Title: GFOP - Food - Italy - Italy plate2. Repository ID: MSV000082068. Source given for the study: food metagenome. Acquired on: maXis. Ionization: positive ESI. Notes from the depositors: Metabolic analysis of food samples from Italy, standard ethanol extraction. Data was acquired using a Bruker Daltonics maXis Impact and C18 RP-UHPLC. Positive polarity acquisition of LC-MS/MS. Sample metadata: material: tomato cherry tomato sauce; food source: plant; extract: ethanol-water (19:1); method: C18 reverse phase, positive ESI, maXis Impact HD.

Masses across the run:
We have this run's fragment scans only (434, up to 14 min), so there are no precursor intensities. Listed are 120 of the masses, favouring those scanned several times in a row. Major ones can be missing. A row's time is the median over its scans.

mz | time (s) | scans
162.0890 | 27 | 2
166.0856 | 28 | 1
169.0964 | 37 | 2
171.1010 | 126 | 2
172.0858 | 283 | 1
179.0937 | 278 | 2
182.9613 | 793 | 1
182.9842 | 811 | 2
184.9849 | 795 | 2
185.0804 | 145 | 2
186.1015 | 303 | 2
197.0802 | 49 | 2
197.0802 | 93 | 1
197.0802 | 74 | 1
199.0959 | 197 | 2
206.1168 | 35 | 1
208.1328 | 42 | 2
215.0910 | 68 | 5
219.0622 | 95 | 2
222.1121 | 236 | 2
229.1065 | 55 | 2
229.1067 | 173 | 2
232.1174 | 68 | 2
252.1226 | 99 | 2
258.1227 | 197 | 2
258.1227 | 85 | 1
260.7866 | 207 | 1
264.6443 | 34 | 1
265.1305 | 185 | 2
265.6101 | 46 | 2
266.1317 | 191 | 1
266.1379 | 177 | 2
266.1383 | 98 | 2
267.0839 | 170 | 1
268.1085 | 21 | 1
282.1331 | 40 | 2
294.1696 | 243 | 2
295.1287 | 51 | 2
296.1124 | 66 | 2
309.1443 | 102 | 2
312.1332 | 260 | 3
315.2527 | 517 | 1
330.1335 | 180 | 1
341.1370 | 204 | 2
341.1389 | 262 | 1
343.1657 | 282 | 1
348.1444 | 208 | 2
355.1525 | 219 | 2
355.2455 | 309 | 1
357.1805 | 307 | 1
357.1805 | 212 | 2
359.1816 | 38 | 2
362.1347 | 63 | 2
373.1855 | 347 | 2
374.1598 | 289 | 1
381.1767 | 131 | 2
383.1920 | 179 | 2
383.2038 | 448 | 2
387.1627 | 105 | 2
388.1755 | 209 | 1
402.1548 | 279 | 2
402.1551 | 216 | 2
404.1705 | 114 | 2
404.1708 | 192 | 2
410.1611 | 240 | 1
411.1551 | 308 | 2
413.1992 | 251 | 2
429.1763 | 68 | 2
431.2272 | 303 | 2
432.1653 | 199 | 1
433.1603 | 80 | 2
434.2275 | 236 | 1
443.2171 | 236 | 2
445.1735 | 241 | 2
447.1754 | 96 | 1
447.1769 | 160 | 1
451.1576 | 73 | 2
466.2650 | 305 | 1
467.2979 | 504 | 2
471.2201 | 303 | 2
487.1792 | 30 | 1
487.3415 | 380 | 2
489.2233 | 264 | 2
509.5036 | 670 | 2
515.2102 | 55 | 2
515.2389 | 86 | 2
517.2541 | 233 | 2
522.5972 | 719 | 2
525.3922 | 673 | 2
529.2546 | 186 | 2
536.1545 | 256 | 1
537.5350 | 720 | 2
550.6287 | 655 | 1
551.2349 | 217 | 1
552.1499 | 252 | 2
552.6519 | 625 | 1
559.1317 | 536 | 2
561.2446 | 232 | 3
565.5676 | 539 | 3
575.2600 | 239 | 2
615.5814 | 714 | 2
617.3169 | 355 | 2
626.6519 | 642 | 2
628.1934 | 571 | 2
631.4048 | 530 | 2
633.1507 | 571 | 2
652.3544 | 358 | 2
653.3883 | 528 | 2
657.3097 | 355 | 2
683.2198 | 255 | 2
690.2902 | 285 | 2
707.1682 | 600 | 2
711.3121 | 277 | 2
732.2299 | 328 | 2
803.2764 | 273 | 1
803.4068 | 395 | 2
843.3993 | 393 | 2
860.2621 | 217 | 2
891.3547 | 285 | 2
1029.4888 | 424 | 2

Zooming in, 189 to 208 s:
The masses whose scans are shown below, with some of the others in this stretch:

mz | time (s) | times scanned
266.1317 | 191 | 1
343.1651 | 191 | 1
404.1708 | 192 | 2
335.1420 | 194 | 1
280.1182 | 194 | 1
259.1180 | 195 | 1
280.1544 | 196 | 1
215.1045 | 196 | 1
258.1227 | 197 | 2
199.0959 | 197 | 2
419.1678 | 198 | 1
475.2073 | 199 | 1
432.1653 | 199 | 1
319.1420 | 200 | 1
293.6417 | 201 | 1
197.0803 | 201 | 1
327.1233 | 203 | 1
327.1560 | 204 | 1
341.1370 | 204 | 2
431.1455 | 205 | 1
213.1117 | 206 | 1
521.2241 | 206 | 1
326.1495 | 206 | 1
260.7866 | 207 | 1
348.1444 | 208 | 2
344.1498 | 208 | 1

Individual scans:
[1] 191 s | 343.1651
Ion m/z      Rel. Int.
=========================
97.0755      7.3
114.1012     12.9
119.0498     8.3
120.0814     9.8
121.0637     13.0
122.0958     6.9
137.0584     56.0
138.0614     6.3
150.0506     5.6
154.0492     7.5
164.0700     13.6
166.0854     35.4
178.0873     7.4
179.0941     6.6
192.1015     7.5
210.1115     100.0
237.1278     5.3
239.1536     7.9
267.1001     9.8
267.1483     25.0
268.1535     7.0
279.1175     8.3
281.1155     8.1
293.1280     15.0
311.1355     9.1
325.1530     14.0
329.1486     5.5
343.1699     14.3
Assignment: C19H23N2O4+; most likely C19H22N2O4 as [M+H]+. No structure assigned. (p = 0.78).
Structure candidates for C19H22N2O4 [M+H]+, most likely first:
- COc1cccc(C=NCCCN=Cc2cccc(OC)c2O)c1O 0.21
- other 0.79
Peak assignments:
- 97.0755 C5H9N2+
- 121.0637 C8H9O+
- 122.0958 C8H12N+
- 154.0492 C7H8NO3+
- 166.0854 C9H12NO2+
- 192.1015 C11H14NO2+
- 210.1115 C11H16NO3+
- 237.1278 C17H17O+
- 239.1536 C16H19N2+
- 267.1001 C17H15O3+ (C2H8N2O lost)
- 267.1483 C17H19N2O+ (C2H4O3 lost)
- 281.1155 C18H17O3+ (CH6N2O lost)
- 293.1280 C18H17N2O2+
- 311.1355 C18H19N2O3+ (CH4O lost)
- 325.1530 C19H21N2O3+ (H2O lost)
- 329.1486 C18H21N2O4+ (CH2 lost)

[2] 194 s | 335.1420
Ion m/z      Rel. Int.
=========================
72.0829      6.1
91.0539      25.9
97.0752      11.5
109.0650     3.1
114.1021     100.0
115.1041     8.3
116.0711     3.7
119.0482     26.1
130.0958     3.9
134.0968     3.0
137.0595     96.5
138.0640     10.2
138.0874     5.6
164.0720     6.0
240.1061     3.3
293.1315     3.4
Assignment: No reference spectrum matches. Formula: undetermined. Small ions: 97.0752 C5H9N2+, 91.0539 C7H7+. Often a marker: 91.0539 (benzyl or tropylium); isomers are possible.

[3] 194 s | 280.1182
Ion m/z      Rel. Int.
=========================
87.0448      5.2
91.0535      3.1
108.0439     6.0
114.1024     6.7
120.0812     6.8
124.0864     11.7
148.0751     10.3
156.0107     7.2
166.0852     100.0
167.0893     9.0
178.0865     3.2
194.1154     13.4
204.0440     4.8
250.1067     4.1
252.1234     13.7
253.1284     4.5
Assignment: C14H18NO5+; most likely C14H17NO5 as [M+H]+. No structure assigned. (p = 0.83).
Peak assignments:
- 108.0439 C6H6NO+
- 120.0812 C8H10N+
- 148.0751 C9H10NO+
- 166.0852 C9H12NO2+
- 194.1154 C11H16NO2+ (C3H2O3 lost)
- 250.1067 C13H16NO4+ (CH2O lost)
- 252.1234 C13H18NO4+ (CO lost)

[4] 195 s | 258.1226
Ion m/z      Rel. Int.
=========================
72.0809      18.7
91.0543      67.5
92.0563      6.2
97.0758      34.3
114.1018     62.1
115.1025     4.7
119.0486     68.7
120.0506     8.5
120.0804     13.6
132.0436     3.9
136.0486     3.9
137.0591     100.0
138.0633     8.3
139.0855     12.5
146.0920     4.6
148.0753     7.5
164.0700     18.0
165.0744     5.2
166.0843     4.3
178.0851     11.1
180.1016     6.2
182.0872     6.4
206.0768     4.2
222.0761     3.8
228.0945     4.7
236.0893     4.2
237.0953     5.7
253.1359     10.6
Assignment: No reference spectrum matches. Formula: undetermined. Small ions: 120.0804 C8H10N+, 97.0758 C5H9N2+, 91.0543 C7H7+, 72.0809 C4H10N+. Often a marker: 91.0543 (benzyl or tropylium); isomers are possible.

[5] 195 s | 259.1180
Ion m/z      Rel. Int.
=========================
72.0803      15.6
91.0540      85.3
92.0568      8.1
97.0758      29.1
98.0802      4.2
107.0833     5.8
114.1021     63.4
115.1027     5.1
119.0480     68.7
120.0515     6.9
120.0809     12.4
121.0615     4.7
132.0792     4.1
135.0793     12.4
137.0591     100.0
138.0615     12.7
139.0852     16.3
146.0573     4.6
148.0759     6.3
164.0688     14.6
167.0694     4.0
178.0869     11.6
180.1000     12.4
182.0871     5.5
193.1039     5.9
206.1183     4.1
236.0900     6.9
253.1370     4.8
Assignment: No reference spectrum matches. Formula: undetermined. Small ions: 120.0809 C8H10N+, 97.0758 C5H9N2+, 91.0540 C7H7+, 72.0803 C4H10N+. Often a marker: 91.0540 (benzyl or tropylium); isomers are possible.

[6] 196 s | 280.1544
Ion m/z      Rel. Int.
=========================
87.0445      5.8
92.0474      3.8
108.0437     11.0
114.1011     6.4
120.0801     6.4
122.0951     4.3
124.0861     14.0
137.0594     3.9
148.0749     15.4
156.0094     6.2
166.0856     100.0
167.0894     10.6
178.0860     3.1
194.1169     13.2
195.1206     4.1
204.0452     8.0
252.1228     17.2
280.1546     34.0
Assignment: Ion formula C15H22NO4+; adduct and structure open. (p = 0.99).
Peak assignments:
- 87.0445 C4H7O2+
- 108.0437 C6H6NO+
- 120.0801 C8H10N+
- 122.0951 C8H12N+
- 148.0749 C9H10NO+
- 166.0856 C9H12NO2+
- 194.1169 C11H16NO2+ (C4H6O2 lost)
- 252.1228 C13H18NO4+ (C2H4 lost)
- 280.1546 C15H22NO4+ precursor

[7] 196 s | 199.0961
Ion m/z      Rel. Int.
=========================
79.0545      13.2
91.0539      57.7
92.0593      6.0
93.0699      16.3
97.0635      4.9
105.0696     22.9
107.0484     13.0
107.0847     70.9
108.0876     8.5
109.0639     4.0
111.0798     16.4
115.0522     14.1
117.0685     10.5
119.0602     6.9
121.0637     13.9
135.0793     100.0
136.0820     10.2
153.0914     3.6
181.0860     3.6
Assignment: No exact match. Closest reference: Loliolide, CC1(C)CC(O)CC2(C)OC(=O)C=C12 ([M+H]+ 197.1172), shifted by +1.9793 (+O -CH2). 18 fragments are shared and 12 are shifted. Formula C10H14O4, [M+H]+. The formula is firmer than the structure.
Peak assignments:
- 79.0545 C6H7+
- 91.0539 C7H7+
- 93.0699 C7H9+
- 97.0635 C6H9O+
- 105.0696 C8H9+ (C2H6O4 lost)
- 107.0484 C7H7O+ (C3H8O3 lost)
- 107.0847 C8H11+ (C2H4O4 lost)
- 109.0639 C7H9O+ (C3H6O3 lost)
- 111.0798 C7H11O+ (C3H4O3 lost)
- 117.0685 C9H9+
- 121.0637 C8H9O+ (C2H6O3 lost)
- 135.0793 C9H11O+ (CH2O2 + H2O lost)
- 181.0860 C10H13O3+ (H2O lost)

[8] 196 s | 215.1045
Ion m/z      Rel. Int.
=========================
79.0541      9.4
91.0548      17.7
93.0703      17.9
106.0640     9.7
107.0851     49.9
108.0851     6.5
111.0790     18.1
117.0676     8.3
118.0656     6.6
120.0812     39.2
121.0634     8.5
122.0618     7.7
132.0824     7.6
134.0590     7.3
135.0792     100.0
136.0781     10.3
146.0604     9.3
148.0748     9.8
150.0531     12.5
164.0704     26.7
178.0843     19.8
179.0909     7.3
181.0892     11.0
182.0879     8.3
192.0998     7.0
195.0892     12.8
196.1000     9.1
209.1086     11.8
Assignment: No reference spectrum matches. Formula: undetermined. Small ions: 120.0812 C8H10N+, 107.0851 C8H11+, 106.0640 C7H8N+, 93.0703 C7H9+, 91.0548 C7H7+, 79.0541 C6H7+. Often a marker: 120.0812 (phenylalanine immonium), 91.0548 (benzyl or tropylium); isomers are possible.

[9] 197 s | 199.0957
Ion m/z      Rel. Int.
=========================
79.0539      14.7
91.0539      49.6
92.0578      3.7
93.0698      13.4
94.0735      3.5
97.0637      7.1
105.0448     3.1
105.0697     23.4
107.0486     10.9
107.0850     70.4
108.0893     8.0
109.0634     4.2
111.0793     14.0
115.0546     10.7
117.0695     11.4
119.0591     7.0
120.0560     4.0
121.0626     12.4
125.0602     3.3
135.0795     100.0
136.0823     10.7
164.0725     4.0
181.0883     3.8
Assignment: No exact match. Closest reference: Piliformic-acid, CCCCCC=C(C(=O)O)C(C)C(=O)O ([M+H]+ 215.1278), shifted by -16.0313 (-CH4). (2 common, 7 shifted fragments) Formula C10H14O4, [M+H]+. Treat the relationship as a lead only.
Peak assignments:
- 79.0539 C6H7+
- 91.0539 C7H7+
- 105.0697 C8H9+ (C2H6O4 lost)
- 107.0850 C8H11+ (C2H4O4 lost)
- 109.0634 C7H9O+ (C3H6O3 lost)
- 117.0695 C9H9+
- 135.0795 C9H11O+ (CH2O2 + H2O lost)

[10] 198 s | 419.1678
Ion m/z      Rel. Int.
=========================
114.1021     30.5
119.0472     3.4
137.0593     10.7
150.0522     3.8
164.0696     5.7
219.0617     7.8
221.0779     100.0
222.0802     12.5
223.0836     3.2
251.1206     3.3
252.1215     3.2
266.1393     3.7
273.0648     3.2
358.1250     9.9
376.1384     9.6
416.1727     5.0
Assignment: Elutes with scan 7, and the two masses fit one molecule, C10H14O4, as [M+H]+ there and [2M+Na]+ here. That would make the ion C20H28NaO8+.
Peak assignments:
- 219.0617 C10H12NaO4+
- 221.0779 C10H14NaO4+

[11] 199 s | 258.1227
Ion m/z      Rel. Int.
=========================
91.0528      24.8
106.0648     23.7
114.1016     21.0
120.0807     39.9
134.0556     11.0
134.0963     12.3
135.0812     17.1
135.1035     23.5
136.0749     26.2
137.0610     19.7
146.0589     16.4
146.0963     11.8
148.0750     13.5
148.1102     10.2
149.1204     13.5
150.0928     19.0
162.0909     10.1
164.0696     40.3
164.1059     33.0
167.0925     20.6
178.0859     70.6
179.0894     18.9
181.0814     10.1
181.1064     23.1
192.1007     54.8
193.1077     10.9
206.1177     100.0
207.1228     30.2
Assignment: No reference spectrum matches. Tentative formulas, best first: C14H16N3O2+ 0.10. Small ions: 146.0963 C10H12N+, 134.0963 C9H12N+, 120.0807 C8H10N+, 106.0648 C7H8N+. Often a marker: 120.0807 (phenylalanine immonium); isomers are possible.

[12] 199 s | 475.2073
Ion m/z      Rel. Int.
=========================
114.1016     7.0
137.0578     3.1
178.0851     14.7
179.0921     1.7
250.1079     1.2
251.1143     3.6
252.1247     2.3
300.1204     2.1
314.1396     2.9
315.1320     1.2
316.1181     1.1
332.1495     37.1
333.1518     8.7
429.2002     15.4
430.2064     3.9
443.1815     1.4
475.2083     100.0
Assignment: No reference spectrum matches. Formula: undetermined. Mass differences fit CH2O2 to 429.2002. Small ions: 114.1016 C5H12N3+.

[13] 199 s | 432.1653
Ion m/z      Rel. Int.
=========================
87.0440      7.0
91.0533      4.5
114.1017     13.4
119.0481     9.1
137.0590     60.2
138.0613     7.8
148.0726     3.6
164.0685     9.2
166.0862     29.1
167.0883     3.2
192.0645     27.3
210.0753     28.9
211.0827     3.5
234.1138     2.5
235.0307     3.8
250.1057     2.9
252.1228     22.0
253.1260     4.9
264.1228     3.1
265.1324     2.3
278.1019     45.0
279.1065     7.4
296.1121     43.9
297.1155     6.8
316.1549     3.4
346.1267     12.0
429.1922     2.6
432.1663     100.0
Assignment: Ion formula probably C22H26NO8+. (p = 0.57).
Peak assignments:
- 87.0440 C4H7O2+
- 91.0533 C7H7+
- 119.0481 C8H7O+
- 166.0862 C9H12NO2+
- 192.0645 C10H10NO3+
- 210.0753 C10H12NO4+
- 250.1057 C13H16NO4+
- 252.1228 C13H18NO4+
- 264.1228 C14H18NO4+
- 278.1019 C14H16NO5+
- 296.1121 C14H18NO6+
- 316.1549 C18H22NO4+
- 346.1267 C18H20NO6+ (C4H6O2 lost)
- 432.1663 C22H26NO8+ precursor

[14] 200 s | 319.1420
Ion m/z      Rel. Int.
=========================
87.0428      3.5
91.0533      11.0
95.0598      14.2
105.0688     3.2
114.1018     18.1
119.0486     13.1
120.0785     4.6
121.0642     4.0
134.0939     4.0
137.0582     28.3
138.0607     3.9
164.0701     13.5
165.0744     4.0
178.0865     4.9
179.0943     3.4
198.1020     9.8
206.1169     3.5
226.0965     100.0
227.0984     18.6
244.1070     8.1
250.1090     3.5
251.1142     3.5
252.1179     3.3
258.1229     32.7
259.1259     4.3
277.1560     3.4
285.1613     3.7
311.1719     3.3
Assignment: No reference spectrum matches. Formula: undetermined. Small ions: 95.0598 C5H7N2+, 91.0533 C7H7+.

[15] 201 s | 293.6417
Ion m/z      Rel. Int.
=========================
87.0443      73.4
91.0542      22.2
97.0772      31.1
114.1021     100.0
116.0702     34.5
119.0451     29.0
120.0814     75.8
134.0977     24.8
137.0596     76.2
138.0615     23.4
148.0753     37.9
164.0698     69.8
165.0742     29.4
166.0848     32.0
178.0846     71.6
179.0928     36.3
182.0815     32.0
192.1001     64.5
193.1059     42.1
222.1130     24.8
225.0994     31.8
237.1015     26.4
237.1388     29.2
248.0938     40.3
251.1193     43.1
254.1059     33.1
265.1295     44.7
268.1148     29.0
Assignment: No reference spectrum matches. Formula: undetermined. Small ions: 91.0542 C7H7+, 87.0443 C4H7O2+. Often a marker: 91.0542 (benzyl or tropylium); isomers are possible.

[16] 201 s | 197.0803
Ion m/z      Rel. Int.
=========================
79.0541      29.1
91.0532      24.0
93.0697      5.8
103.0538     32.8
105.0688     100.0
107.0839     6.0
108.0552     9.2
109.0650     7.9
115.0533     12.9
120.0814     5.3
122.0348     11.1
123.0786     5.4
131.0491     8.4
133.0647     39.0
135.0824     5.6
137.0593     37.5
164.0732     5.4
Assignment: Ion formula C10H13O4+; adduct and structure open. (p = 1.00).
Peak assignments:
- 79.0541 C6H7+
- 91.0532 C7H7+
- 93.0697 C7H9+
- 103.0538 C8H7+ (C2H6O4 lost)
- 105.0688 C8H9+ (C2H4O4 lost)
- 109.0650 C7H9O+ (C3H4O3 lost)
- 115.0533 C9H7+
- 122.0348 C7H6O2+•
- 131.0491 C9H7O+
- 133.0647 C9H9O+ (CH2O2 + H2O lost)

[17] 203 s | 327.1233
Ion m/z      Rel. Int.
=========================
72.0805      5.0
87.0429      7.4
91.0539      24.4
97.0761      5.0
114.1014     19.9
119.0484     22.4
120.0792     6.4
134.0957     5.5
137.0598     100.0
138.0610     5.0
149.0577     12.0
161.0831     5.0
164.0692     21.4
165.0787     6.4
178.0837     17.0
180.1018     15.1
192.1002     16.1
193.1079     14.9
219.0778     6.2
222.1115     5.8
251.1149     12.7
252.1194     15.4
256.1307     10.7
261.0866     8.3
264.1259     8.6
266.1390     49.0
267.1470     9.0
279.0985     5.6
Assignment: Ion formula probably C19H19O5+.

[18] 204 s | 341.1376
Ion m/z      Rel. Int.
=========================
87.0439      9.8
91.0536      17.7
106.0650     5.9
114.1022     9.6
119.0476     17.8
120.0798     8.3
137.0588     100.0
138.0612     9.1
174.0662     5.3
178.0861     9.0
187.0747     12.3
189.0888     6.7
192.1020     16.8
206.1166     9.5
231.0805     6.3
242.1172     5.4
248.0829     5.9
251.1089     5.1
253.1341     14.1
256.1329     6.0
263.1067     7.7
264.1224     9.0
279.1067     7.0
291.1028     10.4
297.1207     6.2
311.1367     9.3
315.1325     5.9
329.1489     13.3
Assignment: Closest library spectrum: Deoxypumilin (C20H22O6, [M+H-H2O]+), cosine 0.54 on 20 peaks; too weak to name it. Formula: undetermined. Small ions: 120.0798 C8H10N+, 106.0650 C7H8N+, 91.0536 C7H7+, 87.0439 C4H7O2+. Often a marker: 91.0536 (benzyl or tropylium); isomers are possible.

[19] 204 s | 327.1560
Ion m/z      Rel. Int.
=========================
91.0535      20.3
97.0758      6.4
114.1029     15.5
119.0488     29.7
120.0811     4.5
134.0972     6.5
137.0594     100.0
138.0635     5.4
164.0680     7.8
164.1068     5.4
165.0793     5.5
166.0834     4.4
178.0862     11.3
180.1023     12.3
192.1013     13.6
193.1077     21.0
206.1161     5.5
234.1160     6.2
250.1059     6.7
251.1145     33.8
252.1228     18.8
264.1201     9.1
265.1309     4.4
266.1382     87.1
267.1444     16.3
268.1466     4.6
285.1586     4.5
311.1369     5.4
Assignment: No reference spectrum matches. Tentative formulas, best first: C15H23N2O6+ 0.18. Mass differences fit C2H5NO2 to 252.1228. Small ions: 164.1068 C10H14NO+, 97.0758 C5H9N2+, 91.0535 C7H7+. Often a marker: 91.0535 (benzyl or tropylium); isomers are possible.

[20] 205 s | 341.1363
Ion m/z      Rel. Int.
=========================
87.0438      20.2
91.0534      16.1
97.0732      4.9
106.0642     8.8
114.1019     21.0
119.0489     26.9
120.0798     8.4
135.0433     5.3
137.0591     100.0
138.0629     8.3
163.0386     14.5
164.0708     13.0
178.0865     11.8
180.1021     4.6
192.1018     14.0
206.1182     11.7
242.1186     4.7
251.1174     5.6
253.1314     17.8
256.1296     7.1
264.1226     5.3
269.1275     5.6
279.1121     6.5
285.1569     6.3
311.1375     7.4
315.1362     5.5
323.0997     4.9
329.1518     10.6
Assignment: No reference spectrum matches. Formula: undetermined. Small ions: 120.0798 C8H10N+, 106.0642 C7H8N+, 91.0534 C7H7+, 87.0438 C4H7O2+. Often a marker: 91.0534 (benzyl or tropylium); isomers are possible.

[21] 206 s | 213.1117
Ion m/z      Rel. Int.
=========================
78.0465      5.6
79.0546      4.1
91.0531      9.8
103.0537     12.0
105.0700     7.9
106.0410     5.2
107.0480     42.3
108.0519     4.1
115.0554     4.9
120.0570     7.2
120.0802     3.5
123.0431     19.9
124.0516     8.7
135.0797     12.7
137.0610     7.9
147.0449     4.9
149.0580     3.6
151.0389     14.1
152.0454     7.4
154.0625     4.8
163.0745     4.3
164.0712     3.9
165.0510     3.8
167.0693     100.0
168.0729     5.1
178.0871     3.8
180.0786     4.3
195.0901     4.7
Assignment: C11H17O4+; most likely C11H16O4 as [M+H]+. No structure assigned. (p = 0.99). Likely class: Phenols.
Peak assignments:
- 79.0546 C6H7+
- 91.0531 C7H7+
- 103.0537 C8H7+
- 105.0700 C8H9+
- 107.0480 C7H7O+
- 123.0431 C7H7O2+ (C4H10O2 lost)
- 135.0797 C9H11O+ (C2H6O3 lost)
- 151.0389 C8H7O3+
- 163.0745 C10H11O2+
- 167.0693 C9H11O3+ (C2H6O lost)

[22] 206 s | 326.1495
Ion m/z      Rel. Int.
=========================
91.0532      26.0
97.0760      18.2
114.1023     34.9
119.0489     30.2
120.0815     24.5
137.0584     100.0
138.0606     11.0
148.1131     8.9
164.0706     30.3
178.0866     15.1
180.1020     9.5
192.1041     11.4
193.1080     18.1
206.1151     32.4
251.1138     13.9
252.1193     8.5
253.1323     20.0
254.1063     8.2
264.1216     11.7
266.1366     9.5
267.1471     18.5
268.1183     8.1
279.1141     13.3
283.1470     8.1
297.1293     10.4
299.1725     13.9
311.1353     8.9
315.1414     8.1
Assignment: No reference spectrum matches. Formula: undetermined. Small ions: 97.0760 C5H9N2+, 91.0532 C7H7+. Often a marker: 91.0532 (benzyl or tropylium); isomers are possible.

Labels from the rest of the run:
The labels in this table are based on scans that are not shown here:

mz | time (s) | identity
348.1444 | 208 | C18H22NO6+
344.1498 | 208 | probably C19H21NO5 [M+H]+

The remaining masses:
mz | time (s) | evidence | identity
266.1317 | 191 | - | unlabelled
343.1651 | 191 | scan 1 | probably C19H22N2O4 [M+H]+
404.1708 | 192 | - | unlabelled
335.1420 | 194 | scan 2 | unlabelled
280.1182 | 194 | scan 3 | probably C14H17NO5 [M+H]+
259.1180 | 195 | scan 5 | unlabelled
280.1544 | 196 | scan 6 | C15H22NO4+
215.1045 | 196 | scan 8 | unlabelled
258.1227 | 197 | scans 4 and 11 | unlabelled
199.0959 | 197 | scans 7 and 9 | probably C10H14O4 [M+H]+
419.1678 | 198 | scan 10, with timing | probably [2M+Na]+ of the molecule that gives 199.0959 (C10H14O4)
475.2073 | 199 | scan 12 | unlabelled
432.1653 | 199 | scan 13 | tentatively C22H26NO8+
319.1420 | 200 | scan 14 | unlabelled
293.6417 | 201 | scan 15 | unlabelled
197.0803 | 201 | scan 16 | C10H13O4+
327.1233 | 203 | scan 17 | tentatively C19H19O5+
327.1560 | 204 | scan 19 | unlabelled
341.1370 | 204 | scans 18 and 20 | unlabelled
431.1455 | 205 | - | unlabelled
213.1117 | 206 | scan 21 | probably C11H16O4 [M+H]+
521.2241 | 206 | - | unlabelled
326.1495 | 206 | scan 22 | unlabelled
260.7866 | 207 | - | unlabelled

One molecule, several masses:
- At 197 s, 2 masses probably come from one molecule, C10H14O4: 199.0959 [M+H]+ and 419.1678 [2M+Na]+.